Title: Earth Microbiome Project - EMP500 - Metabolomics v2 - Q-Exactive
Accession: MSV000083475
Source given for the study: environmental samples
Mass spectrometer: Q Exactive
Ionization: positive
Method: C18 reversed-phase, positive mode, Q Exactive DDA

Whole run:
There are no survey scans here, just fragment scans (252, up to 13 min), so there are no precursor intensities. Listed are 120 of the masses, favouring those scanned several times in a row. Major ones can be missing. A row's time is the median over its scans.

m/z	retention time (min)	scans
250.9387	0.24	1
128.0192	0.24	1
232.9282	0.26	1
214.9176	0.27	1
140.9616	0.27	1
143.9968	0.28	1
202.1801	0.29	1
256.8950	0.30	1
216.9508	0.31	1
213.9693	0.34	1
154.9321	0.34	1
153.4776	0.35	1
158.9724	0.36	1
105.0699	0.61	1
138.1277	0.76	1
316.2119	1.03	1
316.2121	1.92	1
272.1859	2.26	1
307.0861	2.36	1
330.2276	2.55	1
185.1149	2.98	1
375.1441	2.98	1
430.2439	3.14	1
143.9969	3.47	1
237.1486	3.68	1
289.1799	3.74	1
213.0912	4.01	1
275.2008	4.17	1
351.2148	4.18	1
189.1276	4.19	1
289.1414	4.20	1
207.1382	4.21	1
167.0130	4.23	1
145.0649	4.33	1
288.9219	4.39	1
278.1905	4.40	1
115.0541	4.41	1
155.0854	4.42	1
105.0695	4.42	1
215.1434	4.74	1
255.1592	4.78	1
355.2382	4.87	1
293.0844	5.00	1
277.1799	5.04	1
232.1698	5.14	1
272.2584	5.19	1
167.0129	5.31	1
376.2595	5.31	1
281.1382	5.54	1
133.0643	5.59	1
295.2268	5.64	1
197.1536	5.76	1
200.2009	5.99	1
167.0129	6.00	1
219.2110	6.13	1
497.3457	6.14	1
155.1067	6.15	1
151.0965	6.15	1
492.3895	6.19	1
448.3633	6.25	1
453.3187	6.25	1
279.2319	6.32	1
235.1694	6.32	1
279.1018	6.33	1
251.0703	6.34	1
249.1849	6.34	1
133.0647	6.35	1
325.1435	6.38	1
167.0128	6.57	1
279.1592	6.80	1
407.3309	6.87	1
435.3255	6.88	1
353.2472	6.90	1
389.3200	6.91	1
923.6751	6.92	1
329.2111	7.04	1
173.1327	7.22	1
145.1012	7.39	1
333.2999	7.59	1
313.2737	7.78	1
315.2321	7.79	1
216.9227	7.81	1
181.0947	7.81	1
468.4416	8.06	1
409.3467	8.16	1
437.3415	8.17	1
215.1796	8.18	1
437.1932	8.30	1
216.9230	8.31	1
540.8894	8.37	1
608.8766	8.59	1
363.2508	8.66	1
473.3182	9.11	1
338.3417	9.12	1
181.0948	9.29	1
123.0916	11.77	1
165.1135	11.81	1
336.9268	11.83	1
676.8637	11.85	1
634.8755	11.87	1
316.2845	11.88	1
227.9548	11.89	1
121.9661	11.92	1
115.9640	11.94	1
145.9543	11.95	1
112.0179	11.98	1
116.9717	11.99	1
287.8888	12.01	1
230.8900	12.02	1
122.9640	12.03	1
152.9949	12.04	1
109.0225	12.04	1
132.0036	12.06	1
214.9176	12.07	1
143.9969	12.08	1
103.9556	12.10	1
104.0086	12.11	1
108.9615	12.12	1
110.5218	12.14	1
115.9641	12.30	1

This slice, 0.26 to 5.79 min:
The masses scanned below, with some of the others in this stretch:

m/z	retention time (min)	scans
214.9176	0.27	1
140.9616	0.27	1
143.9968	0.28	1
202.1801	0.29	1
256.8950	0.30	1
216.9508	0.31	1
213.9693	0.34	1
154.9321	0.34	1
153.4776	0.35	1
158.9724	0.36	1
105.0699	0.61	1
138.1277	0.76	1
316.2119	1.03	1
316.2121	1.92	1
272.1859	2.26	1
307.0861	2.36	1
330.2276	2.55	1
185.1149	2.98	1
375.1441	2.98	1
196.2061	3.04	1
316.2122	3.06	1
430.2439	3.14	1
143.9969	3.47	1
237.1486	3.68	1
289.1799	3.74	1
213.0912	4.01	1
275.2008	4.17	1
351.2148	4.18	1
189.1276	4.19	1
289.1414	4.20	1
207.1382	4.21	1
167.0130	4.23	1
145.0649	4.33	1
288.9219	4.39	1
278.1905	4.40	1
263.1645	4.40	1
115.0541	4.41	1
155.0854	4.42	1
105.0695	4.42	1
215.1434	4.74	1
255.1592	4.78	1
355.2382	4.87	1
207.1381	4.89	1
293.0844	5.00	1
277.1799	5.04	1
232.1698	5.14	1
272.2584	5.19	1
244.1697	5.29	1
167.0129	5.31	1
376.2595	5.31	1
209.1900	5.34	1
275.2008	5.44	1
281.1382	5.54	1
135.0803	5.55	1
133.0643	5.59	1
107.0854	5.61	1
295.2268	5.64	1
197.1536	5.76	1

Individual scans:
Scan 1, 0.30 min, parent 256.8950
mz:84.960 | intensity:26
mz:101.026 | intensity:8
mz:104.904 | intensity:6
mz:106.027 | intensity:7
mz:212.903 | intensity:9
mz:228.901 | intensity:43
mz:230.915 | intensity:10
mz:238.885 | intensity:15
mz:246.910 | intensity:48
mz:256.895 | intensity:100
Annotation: Likely inorganic or metal-containing ion. Estimated probability 0.80.

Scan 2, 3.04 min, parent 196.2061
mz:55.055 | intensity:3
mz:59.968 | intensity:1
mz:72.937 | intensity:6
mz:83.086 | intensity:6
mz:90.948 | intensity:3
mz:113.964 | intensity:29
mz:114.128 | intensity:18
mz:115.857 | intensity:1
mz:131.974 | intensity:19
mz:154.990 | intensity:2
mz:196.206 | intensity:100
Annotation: Fragment formulas: 114.128 C7H16N+, 83.086 C6H11+, 55.055 C4H7+. The ion is C13H26N+.

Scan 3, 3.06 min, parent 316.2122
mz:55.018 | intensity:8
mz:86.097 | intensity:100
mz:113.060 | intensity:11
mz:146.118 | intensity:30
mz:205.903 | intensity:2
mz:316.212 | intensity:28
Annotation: C16H30NO5+; most likely C16H29NO5 as [M+H]+. No structure assigned. A better scan would help confirm this. Estimated probability 0.84.
Possible structures for C16H29NO5 [M+H]+ (probability): CC(C)CC(NC(=O)CCCCCCCCC(=O)O)C(=O)O (in silico): 0.08; CCC(C)C(NC(=O)CCCCCCCCC(=O)O)C(=O)O (in silico): 0.04; other: 0.88

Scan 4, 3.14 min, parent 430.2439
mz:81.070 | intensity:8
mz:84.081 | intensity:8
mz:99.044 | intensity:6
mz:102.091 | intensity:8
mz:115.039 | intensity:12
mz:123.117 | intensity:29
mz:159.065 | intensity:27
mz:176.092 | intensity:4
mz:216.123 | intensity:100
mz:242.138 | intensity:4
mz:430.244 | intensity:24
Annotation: Likely COC(=O)CCC(=O)OCCN1C(C)(C)CC(OC(=O)CCC(=O)OC)CC1(C)C (C21H35NO8, [M+H]+). Estimated probability 0.78.
Possible structures for C21H35NO8 [M+H]+ (probability): COC(=O)CCC(=O)OCCN1C(C)(C)CC(OC(=O)CCC(=O)OC)CC1(C)C: 0.78; other: 0.22

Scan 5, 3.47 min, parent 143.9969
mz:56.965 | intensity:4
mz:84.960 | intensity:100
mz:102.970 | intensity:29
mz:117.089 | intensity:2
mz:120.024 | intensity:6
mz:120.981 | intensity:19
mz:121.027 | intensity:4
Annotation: Probably not a sample metabolite as such: calcium adduct ion, CaC4H5N2Na+. Estimated probability 0.80.

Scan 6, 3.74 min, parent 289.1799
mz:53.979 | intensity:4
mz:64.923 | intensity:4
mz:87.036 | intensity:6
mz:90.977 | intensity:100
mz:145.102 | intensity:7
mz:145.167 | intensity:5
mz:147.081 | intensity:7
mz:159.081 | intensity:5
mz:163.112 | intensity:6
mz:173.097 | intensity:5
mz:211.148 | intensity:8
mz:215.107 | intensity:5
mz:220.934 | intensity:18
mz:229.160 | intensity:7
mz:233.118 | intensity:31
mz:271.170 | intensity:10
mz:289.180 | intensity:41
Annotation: Neutral losses: H2O to 271.170, C4H8 to 233.118. Peaks explained: 271.170 C18H23O2+, 233.118 C14H17O3+, 211.148 C16H19+, 163.112 C11H15O+, 147.081 C10H11O+, 145.102 C11H13+. Tentative composition C18H25O3+. Some main peaks are unassigned, so the spectrum may be mixed.

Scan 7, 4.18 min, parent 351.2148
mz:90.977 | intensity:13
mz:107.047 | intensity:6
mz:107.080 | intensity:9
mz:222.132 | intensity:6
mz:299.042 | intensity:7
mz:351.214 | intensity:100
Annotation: Tentative composition C18H32NaO5+. A better scan would help confirm this.

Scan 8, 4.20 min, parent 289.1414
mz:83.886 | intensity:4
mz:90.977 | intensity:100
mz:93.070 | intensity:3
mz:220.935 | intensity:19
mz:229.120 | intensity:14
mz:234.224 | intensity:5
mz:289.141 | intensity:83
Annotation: Neutral losses: C2H4O2 to 229.120. Tentative composition C15H22NaO4+. A better scan would help confirm this. Some main peaks are unassigned, so the spectrum may be mixed.

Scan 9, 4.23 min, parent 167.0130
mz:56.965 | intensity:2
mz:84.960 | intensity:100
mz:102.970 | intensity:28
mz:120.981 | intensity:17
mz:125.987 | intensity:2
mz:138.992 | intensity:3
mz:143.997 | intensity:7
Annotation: Likely inorganic or metal-containing ion. Estimated probability 0.80.

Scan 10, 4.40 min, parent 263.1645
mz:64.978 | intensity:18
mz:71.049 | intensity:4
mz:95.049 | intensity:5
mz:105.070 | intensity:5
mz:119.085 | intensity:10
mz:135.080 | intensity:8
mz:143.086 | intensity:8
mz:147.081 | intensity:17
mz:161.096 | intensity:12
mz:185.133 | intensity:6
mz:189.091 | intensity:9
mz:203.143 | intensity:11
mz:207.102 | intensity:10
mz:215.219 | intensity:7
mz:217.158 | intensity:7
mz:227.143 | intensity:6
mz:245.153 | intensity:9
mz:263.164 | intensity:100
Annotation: Neutral losses: H2O to 245.153, CH2O2 to 217.158, C4H8 to 207.102, C2H4O2 to 203.143. The ion is C16H23O3+. Estimated probability 1.00.
Possible structures for C16H22O3 [M+H]+ (probability): CCC=CCC1=C(CC=CCCC(=O)O)CCC1=O: 0.16; iso-A82775C, C=C(C)C=C=C1CC(O)C2OC2(CC=C(C)C)C1O: 0.07; other: 0.77

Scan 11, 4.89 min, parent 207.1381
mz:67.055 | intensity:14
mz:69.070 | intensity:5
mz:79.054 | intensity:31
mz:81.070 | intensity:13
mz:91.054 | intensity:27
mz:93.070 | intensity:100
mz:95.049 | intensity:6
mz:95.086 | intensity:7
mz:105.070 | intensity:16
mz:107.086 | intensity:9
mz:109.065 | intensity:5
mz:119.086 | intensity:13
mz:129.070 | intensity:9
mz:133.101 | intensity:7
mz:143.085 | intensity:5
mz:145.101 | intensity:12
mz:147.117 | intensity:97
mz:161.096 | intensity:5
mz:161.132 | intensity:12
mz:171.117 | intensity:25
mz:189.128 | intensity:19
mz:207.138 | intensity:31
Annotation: The ion is C13H19O2+. Estimated probability 1.00.

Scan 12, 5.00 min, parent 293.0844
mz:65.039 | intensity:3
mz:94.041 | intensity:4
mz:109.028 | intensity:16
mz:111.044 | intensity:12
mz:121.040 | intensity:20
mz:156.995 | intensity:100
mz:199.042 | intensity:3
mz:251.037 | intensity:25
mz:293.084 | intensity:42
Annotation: Assigned ions: 251.037 C12H11O4S+, 156.995 C6H5O3S+, 111.044 C6H7O2+, 109.028 C6H5O2+. 4-((4-Isopropoxyphenyl)sulfonyl)phenol, CC(C)Oc1ccc(S(=O)(=O)c2ccc(O)cc2)cc1; C15H16O4S, [M+H]+. No standard was run. Estimated probability 0.91.
Possible structures for C15H16O4S [M+H]+ (probability): 4-((4-Isopropoxyphenyl)sulfonyl)phenol, CC(C)Oc1ccc(S(=O)(=O)c2ccc(O)cc2)cc1: 0.91; other: 0.09

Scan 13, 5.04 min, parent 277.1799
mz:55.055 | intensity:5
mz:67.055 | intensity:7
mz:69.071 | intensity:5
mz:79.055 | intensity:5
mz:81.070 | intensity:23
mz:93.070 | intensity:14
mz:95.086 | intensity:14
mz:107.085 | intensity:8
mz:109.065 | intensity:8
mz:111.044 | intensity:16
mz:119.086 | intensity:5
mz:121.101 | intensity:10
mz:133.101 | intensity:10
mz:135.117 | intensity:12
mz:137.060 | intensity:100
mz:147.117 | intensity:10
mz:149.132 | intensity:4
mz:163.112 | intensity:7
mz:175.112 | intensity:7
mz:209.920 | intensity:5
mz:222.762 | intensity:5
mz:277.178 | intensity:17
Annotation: The ion is C17H25O3+. Estimated probability 1.00.

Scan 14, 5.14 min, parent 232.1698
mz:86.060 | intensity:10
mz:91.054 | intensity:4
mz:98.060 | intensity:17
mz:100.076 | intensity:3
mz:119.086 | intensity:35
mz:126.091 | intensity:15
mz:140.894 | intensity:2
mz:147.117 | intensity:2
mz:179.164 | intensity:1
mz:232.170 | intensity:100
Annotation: Assigned product ions: 126.091 C7H12NO+, 119.086 C9H11+, 100.076 C5H10NO+, 98.060 C5H8NO+, 91.054 C7H7+, 86.060 C4H8NO+. The ion is C15H22NO+. Estimated probability 1.00.

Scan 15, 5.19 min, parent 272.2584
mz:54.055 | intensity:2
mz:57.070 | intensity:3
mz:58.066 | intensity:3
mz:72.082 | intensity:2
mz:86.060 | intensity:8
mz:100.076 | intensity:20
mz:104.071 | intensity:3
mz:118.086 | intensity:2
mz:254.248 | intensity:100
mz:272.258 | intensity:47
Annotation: Assigned product ions: 254.248 C16H32NO+, 100.076 C5H10NO+, 86.060 C4H8NO+. C16H34NO2+; most likely C16H33NO2 as [M+H]+. No structure assigned. Estimated probability 0.80.
Possible structures for C16H33NO2 [M+H]+ (probability): CCCCCCCCCCCCN1CCOC(O)C1 (in silico): 0.11; other: 0.89

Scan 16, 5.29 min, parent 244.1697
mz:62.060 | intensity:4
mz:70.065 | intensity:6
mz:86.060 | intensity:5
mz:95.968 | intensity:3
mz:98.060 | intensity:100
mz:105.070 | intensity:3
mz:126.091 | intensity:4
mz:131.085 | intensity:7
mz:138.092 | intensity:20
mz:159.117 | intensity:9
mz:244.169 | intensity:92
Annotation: Fragments: 138.092 C8H12NO+, 98.060 C5H8NO+. Tentative composition C16H22NO+. Estimated probability 0.88.

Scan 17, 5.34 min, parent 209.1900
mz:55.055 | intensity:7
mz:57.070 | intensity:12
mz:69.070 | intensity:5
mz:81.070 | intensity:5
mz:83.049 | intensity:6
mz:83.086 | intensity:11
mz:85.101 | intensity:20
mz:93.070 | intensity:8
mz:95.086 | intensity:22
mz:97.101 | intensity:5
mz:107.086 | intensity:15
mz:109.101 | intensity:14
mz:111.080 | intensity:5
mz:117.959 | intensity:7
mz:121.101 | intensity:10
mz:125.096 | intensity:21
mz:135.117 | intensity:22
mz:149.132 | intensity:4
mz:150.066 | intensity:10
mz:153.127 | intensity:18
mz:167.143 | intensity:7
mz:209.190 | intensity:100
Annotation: Assigned product ions: 153.127 C10H17O+, 135.117 C10H15+, 125.096 C8H13O+, 107.086 C8H11+, 95.086 C7H11+, 85.101 C6H13+. The ion is C14H25O+. Estimated probability 1.00.

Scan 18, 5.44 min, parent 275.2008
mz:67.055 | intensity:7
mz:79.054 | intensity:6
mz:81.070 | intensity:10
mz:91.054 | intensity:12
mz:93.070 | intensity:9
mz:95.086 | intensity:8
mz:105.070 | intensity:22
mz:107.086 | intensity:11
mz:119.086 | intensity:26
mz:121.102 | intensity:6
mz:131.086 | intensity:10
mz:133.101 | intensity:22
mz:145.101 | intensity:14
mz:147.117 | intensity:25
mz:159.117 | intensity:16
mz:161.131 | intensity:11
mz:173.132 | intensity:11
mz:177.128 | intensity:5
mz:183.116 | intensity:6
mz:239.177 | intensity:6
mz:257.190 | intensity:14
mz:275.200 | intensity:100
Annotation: Fragment formulas: 159.117 C12H15+, 147.117 C11H15+, 145.101 C11H13+, 133.101 C10H13+, 119.086 C9H11+, 105.070 C8H9+. The ion is C18H27O2+. Estimated probability 1.00.

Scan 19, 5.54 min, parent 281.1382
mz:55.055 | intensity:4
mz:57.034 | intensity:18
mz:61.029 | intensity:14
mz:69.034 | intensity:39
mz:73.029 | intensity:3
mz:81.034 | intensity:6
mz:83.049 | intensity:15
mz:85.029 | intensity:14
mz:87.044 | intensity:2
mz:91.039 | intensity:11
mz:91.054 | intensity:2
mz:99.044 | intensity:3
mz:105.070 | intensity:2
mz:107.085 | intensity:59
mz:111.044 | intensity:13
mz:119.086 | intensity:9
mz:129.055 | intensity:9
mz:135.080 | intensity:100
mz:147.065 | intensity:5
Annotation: Assigned ions: 135.080 C9H11O+, 107.085 C8H11+, 69.034 C4H5O+. The ion is C15H21O5+. Estimated probability 1.00.
Possible structures for C15H22O6 [M+H-H2O]+ (probability): Cc1ccc(C2OC(CO)C(O)C(C(O)CO)O2)cc1C: 0.27; Cc1ccc(C2OCC(O)C(C(O)C(O)CO)O2)cc1C: 0.09; Cc1ccc(C2OCC(O)C(C(O)C(O)CO)O2)c(C)c1: 0.07; other: 0.57

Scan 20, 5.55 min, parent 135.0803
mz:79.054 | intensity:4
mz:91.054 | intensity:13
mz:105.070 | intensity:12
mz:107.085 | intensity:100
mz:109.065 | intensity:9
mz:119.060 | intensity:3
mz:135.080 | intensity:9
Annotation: The ion is C9H11O+. Estimated probability 1.00.

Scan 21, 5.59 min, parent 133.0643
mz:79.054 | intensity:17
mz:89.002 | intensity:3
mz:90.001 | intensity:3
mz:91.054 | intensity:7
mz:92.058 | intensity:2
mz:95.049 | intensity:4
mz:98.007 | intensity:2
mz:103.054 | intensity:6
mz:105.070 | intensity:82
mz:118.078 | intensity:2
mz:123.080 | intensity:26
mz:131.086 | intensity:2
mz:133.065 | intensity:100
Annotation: The ion is C9H9O+. Estimated probability 1.00.

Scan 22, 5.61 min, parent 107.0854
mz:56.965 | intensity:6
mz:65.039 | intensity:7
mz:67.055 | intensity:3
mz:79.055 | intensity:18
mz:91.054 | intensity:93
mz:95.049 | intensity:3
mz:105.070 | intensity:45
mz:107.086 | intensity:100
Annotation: Fragments: 91.054 C7H7+, 79.055 C6H7+, 65.039 C5H5+. The ion is C8H11+. Estimated probability 1.00.
Possible structures for C8H12O [M+H-H2O]+ (probability): 2,5-dimethylcyclohexa-2,4-dien-1-ol, CC1=CC=C(C)C(O)C1: 0.07; 1,5-dimethylcyclohexa-2,4-dien-1-ol, CC1=CC=CC(C)(O)C1: 0.06; 1,4-dimethylcyclohexa-2,4-dien-1-ol, CC1=CCC(C)(O)C=C1: 0.05; other: 0.82

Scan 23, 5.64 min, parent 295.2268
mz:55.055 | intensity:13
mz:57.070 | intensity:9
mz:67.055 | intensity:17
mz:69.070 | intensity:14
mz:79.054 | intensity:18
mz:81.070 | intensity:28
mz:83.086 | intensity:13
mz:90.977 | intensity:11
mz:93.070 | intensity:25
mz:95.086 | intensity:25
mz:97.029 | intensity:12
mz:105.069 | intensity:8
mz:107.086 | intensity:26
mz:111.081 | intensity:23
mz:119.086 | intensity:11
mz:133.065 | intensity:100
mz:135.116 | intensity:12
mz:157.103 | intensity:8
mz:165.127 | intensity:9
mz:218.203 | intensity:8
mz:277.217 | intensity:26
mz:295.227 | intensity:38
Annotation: The ion is C18H31O3+. Estimated probability 1.00.

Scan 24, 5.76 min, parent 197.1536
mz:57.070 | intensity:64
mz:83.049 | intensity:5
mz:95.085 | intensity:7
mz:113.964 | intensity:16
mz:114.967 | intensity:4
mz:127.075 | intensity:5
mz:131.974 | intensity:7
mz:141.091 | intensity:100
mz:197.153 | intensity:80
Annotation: C12H21O2+; most likely C12H20O2 as [M+H]+. No structure assigned. Estimated probability 0.96.
Possible structures for C12H20O2 [M+H]+ (probability): 2-tert-butyl-5,5-dimethylcyclohexane-1,3-dione, CC1(C)CC(=O)C(C(C)(C)C)C(=O)C1: 0.44; 5,5-dimethyl-3-(2-methylpropoxy)cyclohex-2-en-1-one, CC(C)COC1=CC(=O)CC(C)(C)C1: 0.06; other: 0.50

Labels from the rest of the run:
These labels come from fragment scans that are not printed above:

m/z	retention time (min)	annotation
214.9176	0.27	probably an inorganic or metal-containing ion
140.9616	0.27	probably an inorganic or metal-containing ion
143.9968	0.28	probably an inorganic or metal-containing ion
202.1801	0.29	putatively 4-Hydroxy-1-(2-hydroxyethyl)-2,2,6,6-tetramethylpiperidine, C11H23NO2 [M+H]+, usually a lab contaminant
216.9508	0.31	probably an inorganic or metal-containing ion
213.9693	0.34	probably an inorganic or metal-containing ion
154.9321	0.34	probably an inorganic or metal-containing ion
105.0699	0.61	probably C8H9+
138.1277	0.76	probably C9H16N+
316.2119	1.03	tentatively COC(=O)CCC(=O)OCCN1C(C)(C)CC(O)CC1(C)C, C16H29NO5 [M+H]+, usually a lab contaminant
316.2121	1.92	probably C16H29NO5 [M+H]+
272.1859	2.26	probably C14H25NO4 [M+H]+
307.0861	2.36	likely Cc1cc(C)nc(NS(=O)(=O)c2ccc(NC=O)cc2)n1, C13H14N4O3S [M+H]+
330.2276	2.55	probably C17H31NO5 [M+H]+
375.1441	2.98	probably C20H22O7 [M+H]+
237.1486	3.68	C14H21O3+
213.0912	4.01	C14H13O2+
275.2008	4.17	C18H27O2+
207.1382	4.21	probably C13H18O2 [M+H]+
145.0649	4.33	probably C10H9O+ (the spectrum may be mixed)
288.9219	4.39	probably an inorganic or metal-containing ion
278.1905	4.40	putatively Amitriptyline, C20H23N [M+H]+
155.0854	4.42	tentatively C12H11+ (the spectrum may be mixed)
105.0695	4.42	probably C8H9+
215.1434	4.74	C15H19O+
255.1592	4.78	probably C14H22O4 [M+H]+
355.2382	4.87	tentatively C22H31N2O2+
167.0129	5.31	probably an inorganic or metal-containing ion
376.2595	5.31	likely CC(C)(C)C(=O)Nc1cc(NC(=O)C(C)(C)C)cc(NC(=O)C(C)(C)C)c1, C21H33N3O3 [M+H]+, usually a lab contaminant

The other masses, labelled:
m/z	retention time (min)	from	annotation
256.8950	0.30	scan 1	probably an inorganic or metal-containing ion
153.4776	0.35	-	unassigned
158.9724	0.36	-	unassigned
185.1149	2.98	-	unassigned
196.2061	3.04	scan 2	probably C13H26N+
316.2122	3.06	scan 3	probably C16H29NO5 [M+H]+
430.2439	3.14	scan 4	likely COC(=O)CCC(=O)OCCN1C(C)(C)CC(OC(=O)CCC(=O)OC)CC1(C)C, C21H35NO8 [M+H]+, usually a lab contaminant
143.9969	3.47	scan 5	probably a calcium adduct ion
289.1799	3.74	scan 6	tentatively C18H25O3+ (the spectrum may be mixed)
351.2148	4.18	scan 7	tentatively C18H32NaO5+
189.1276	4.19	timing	probably [M+H-H2O]+ of the molecule that gives 207.1382 (C13H18O2)
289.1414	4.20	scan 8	tentatively C15H22NaO4+ (the spectrum may be mixed)
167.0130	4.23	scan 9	probably an inorganic or metal-containing ion
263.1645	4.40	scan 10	C16H23O3+
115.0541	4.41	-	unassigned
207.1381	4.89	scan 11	C13H19O2+
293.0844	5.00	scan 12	4-((4-Isopropoxyphenyl)sulfonyl)phenol, C15H16O4S [M+H]+, usually a lab contaminant
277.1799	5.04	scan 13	C17H25O3+
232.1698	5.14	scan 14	C15H22NO+
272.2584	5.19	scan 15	probably C16H33NO2 [M+H]+
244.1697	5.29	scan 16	tentatively C16H22NO+
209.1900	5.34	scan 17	C14H25O+
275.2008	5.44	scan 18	C18H27O2+
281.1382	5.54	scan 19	C15H21O5+
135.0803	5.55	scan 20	C9H11O+
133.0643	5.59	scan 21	C9H9O+
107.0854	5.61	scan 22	C8H11+
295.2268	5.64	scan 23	C18H31O3+
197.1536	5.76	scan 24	probably C12H20O2 [M+H]+

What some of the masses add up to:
- At 4.21 min, 2 masses probably come from one molecule, C13H18O2: 207.1382 [M+H]+ and 189.1276 [M+H-H2O]+.